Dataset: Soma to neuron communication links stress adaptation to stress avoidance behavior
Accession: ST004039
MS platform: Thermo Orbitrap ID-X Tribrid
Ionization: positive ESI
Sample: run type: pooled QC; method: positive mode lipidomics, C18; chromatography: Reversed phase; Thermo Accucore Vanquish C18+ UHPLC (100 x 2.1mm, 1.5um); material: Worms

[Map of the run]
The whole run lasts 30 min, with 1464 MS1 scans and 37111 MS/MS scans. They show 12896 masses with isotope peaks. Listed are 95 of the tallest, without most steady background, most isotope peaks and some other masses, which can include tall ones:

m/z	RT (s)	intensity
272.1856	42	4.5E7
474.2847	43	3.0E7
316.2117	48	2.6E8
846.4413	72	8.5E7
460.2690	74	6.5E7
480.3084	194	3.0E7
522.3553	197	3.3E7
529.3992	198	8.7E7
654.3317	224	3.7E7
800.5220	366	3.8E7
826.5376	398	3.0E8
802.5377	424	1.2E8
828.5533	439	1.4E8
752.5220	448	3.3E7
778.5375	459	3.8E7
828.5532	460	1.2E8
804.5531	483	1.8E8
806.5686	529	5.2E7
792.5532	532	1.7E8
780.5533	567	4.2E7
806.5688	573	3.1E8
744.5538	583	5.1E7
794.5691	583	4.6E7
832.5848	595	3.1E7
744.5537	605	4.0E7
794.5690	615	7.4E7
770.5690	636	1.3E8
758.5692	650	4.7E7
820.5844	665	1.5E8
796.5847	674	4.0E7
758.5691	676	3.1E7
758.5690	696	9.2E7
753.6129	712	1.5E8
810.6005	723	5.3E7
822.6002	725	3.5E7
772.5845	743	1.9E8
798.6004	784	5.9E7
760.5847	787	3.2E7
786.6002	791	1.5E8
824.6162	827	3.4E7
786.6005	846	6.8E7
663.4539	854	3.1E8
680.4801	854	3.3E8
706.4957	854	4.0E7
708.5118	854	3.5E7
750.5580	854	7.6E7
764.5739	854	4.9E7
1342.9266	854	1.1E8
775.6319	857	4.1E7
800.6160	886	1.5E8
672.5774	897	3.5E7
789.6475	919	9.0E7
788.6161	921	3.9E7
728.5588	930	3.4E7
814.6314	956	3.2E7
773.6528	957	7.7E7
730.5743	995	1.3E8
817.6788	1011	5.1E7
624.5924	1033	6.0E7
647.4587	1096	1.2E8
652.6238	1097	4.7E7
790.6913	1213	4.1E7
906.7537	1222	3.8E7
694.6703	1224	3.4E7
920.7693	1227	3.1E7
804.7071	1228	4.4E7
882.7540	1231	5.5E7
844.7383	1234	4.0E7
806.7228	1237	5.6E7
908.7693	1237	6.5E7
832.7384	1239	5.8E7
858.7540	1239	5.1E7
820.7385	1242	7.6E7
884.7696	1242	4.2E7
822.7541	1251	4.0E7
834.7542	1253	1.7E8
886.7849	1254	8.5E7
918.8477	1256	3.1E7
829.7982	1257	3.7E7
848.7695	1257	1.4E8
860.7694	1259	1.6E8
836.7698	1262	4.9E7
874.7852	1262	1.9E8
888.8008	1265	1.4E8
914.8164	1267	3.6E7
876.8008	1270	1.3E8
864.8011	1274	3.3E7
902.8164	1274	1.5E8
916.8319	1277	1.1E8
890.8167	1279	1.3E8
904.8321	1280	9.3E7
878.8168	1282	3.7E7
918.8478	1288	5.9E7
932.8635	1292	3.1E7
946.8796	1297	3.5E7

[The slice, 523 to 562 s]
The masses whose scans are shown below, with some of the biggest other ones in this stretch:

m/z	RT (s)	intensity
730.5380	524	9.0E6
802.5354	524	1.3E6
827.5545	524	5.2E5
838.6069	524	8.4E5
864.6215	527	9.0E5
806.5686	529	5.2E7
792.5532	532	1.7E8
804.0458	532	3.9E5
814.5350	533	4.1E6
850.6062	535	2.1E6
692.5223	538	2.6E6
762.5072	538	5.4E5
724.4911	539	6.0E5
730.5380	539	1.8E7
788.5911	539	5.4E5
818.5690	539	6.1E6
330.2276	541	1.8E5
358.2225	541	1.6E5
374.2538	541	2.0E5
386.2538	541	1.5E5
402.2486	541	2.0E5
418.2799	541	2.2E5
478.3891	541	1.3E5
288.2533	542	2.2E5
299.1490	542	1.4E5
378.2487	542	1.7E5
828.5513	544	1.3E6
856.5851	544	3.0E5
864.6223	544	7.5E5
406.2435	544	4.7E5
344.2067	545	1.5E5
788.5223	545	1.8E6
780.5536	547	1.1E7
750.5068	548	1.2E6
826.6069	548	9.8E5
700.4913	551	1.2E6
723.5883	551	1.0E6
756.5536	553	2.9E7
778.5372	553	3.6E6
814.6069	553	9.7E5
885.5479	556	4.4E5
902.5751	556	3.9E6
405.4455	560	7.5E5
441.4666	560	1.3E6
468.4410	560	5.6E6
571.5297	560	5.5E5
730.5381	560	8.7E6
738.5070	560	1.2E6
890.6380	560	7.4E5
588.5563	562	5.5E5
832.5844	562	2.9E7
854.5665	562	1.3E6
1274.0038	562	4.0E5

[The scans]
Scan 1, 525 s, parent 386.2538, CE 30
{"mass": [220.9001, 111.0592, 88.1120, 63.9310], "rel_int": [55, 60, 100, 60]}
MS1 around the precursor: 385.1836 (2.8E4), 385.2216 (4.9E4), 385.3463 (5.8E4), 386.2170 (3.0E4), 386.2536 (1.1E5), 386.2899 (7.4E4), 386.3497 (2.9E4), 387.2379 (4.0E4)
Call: Composition C20H36NO6+; not identified further. This scan alone may not settle the call. Some main peaks are unassigned, so the spectrum may be mixed. The spectrum may be mixed.

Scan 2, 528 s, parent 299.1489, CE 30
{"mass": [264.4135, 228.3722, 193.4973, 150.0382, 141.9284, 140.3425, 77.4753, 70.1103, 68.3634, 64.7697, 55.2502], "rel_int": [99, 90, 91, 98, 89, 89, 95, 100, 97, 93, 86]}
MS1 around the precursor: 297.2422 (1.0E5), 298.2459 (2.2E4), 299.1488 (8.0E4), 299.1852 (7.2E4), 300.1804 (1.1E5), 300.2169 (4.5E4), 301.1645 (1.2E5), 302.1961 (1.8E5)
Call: Ion formula probably C15H23O6+. Another ion of the same compound would help confirm this. Some main peaks are unassigned, so the spectrum may be mixed.

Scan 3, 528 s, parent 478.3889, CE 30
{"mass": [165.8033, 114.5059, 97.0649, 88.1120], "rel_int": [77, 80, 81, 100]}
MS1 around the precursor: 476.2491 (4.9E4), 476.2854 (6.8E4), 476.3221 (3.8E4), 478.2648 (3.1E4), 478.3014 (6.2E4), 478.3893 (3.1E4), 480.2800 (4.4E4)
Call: Composition C29H52NO4+; not identified further. Estimated probability 0.90. Class: Steroids and steroid derivatives. The spectrum may be mixed.

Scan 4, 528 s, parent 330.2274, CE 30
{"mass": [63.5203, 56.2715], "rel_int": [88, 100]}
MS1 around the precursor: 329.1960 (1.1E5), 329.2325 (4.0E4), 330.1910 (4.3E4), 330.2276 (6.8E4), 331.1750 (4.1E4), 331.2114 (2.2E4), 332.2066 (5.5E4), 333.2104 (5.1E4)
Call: Ion formula probably C17H32NO5+. This scan alone may not settle the call. Some main peaks are unassigned, so the spectrum may be mixed.

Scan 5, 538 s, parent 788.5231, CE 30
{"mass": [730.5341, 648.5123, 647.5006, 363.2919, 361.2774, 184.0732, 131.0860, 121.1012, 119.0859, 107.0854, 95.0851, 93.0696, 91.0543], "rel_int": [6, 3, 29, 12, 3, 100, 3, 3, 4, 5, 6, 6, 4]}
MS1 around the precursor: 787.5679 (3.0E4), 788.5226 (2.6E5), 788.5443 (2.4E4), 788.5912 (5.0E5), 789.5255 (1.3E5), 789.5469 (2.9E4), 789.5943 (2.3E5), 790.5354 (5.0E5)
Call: Composition C45H75NO8P+; not identified further. Estimated probability 1.00. Class: Glycerophospholipids.

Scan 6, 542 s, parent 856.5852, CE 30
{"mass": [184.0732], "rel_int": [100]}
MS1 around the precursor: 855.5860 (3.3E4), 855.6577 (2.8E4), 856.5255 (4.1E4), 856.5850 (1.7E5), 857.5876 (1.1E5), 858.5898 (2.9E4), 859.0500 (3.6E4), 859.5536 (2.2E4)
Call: C50H83NO8P+; most likely C50H82NO8P as [M+H]+. No structure assigned. Estimated probability 0.97. Class: Glycerophospholipids.

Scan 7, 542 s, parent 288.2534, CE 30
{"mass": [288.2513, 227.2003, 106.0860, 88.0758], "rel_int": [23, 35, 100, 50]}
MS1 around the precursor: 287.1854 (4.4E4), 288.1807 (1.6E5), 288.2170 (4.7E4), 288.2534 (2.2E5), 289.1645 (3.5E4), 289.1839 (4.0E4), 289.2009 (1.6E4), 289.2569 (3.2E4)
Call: [M+H]+ of C16H33NO3: Lauryl diethanolamide, CCCCCCCCCCCC(=O)N(CCO)CCO, or an isomer much like it. Estimated probability 0.99. Class: Fatty Acyls.
Ranked candidates for C16H33NO3 [M+H]+:
  Lauryl diethanolamide, CCCCCCCCCCCC(=O)N(CCO)CCO 0.16
  other 0.84

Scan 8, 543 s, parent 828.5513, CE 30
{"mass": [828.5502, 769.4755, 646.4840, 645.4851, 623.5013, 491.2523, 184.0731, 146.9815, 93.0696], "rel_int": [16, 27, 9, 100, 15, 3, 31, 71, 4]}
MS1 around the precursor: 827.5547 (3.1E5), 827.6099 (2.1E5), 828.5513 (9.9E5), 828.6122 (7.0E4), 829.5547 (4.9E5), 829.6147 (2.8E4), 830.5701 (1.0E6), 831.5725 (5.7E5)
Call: C46H80NNaO8P+; most likely C46H80NO8P as [M+Na]+. No structure assigned. Estimated probability 0.96. Class: Glycerophospholipids.

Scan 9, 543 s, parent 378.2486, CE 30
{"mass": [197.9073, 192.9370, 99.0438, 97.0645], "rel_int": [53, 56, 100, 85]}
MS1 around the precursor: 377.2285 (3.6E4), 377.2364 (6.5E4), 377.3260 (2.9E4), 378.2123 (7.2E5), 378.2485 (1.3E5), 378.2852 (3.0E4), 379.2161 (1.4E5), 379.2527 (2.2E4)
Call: Composition C18H36NO7+; not identified further. Estimated probability 0.91.

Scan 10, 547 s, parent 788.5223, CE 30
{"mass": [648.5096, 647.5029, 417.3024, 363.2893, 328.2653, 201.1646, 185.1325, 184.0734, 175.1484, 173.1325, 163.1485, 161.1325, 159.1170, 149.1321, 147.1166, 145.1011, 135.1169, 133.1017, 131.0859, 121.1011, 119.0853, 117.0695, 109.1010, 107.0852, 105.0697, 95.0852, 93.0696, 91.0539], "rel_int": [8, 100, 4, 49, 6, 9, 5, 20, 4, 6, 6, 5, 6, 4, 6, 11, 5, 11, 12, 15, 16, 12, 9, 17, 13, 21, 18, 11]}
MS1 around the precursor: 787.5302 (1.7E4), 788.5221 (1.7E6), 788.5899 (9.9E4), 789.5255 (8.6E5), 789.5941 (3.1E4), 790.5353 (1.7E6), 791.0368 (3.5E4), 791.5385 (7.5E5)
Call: Composition C45H75NO8P+; not identified further. Estimated probability 1.00. Class: Glycerophospholipids.

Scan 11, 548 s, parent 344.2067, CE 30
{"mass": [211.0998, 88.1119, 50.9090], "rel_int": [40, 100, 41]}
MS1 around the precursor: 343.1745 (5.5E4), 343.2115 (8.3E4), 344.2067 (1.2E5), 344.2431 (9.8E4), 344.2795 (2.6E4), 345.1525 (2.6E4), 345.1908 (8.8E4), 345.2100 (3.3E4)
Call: Ion formula probably C17H30NO6+. Another ion of the same compound would help confirm this. Estimated probability 0.89. The spectrum may be mixed.

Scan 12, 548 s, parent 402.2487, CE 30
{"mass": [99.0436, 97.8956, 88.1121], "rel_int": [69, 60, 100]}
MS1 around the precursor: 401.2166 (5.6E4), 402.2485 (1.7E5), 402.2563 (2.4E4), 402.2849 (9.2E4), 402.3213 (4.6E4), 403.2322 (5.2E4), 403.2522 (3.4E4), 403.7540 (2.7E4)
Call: Ion formula probably C20H36NO7+. This scan alone may not settle the call. Estimated probability 0.76.

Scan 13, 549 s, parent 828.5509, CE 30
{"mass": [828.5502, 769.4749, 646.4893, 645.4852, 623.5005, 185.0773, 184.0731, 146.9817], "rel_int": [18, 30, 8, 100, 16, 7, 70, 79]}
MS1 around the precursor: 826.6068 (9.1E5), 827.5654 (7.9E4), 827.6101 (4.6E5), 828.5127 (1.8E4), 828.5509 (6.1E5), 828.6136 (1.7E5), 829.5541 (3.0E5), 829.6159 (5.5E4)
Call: C46H80NNaO8P+; most likely C46H80NO8P as [M+Na]+. No structure assigned. Estimated probability 0.95. Class: Glycerophospholipids.

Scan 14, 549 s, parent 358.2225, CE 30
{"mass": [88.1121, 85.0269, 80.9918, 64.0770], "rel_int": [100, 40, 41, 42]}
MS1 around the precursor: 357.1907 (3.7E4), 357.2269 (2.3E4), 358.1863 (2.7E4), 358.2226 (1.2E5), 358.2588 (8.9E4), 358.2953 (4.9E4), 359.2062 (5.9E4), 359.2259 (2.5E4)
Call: Ion formula probably C18H32NO6+. Another ion of the same compound would help confirm this. The spectrum may be mixed.

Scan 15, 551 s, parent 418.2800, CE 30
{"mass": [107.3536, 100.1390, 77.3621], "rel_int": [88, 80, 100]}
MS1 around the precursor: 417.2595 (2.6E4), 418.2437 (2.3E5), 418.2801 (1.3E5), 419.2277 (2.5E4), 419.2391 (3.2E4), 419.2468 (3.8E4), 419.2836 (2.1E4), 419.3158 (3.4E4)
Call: Ion formula probably C21H40NO7+. This scan alone may not settle the call. Some main peaks are unassigned, so the spectrum may be mixed. The spectrum may be mixed.

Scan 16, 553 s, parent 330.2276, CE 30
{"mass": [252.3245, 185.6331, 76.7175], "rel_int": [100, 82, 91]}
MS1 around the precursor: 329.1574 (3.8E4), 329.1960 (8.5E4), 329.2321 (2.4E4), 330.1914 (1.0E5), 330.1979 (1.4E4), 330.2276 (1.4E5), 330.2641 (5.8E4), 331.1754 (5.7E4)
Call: Ion formula probably C17H32NO5+. This scan alone may not settle the call. Some main peaks are unassigned, so the spectrum may be mixed. The spectrum may be mixed.

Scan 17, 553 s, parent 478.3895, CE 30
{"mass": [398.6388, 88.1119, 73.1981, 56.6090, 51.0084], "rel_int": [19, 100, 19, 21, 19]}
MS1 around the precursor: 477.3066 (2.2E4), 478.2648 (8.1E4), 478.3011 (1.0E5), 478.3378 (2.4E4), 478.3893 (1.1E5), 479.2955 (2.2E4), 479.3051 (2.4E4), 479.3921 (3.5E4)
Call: Ion formula probably C29H52NO4+. This scan alone may not settle the call. Estimated probability 0.83. The spectrum may be mixed.

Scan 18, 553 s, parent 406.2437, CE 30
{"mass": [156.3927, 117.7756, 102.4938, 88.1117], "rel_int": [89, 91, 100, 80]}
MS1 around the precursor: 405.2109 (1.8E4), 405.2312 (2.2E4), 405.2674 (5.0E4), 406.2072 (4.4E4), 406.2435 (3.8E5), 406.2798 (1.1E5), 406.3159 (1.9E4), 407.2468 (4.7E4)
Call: Ion formula probably C19H36NO8+. This scan alone may not settle the call. Some main peaks are unassigned, so the spectrum may be mixed.

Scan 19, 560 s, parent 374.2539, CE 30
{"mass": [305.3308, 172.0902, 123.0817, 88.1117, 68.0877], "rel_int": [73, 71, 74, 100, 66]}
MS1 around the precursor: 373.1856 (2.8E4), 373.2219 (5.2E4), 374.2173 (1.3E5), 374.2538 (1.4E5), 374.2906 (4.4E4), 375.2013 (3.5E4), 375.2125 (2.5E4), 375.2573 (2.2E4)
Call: Ion formula probably C19H36NO6+. This scan alone may not settle the call. Some main peaks are unassigned, so the spectrum may be mixed. The spectrum may be mixed.

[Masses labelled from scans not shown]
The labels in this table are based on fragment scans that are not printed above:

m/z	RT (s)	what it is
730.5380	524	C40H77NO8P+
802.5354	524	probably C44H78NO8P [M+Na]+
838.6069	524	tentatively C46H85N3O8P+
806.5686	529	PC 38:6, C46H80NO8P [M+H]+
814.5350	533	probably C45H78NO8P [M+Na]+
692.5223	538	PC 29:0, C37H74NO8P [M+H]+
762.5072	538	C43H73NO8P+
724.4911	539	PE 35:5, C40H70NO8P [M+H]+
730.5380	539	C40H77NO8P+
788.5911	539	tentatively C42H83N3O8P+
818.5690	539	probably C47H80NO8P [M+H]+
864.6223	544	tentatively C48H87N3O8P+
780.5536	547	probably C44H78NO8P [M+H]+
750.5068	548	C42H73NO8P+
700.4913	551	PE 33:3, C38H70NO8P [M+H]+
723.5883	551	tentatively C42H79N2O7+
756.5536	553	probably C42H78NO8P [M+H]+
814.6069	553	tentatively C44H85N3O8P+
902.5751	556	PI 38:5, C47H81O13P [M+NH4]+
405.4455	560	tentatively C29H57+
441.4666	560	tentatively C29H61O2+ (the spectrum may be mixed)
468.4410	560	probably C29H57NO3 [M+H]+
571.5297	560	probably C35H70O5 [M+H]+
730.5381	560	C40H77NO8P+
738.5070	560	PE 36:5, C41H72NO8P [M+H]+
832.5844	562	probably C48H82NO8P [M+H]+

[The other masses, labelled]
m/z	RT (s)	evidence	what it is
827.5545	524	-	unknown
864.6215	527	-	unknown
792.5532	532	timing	probably [M+H]+ of the molecule that gives 814.5350 (C45H78NO8P)
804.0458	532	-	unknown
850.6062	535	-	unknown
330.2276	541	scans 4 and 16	tentatively C17H32NO5+ (the spectrum may be mixed)
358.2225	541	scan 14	tentatively C18H32NO6+ (the spectrum may be mixed)
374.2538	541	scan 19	tentatively C19H36NO6+ (the spectrum may be mixed)
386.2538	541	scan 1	probably C20H36NO6+ (the spectrum may be mixed)
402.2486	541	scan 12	tentatively C20H36NO7+
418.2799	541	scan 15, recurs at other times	tentatively C21H40NO7+ (the spectrum may be mixed) (perhaps background, or a peak's tail)
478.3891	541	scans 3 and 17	C29H52NO4+ (the spectrum may be mixed)
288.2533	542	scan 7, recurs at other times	Lauryl diethanolamide or an isomer, C16H33NO3 [M+H]+, usually a lab contaminant (perhaps background, or a peak's tail)
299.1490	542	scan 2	tentatively C15H23O6+ (the spectrum may be mixed)
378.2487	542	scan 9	C18H36NO7+
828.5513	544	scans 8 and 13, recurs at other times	probably C46H80NO8P [M+Na]+ (perhaps background, or a peak's tail)
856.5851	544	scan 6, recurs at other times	probably C50H82NO8P [M+H]+ (perhaps background, or a peak's tail)
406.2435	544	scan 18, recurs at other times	tentatively C19H36NO8+ (the spectrum may be mixed) (perhaps background, or a peak's tail)
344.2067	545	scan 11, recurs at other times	tentatively C17H30NO6+ (the spectrum may be mixed) (perhaps background, or a peak's tail)
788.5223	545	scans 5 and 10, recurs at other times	C45H75NO8P+ (perhaps background, or a peak's tail)
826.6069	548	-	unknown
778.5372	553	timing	probably [M+Na]+ of the molecule that gives 756.5536 (C42H78NO8P)
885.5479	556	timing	probably [M+H]+ of the molecule that gives 902.5751 (PI 38:5)
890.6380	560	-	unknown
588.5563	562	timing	probably [M+NH4]+ of the molecule that gives 571.5297 (C35H70O5)
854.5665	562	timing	probably [M+Na]+ of the molecule that gives 832.5844 (C48H82NO8P)
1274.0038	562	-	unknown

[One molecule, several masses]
- At 533 s, 2 masses probably come from one molecule, C45H78NO8P: 814.5350 [M+Na]+ and 792.5532 [M+H]+.
- At 553 s, 2 masses probably come from one molecule, C42H78NO8P: 756.5536 [M+H]+ and 778.5372 [M+Na]+.
- At 556 s, 2 masses probably come from one molecule, PI 38:5 (C47H81O13P): 902.5751 [M+NH4]+ and 885.5479 [M+H]+.
- At 560 s, 2 masses probably come from one molecule, C35H70O5: 571.5297 [M+H]+ and 588.5563 [M+NH4]+.
- At 562 s, 2 masses probably come from one molecule, C48H82NO8P: 832.5844 [M+H]+ and 854.5665 [M+Na]+.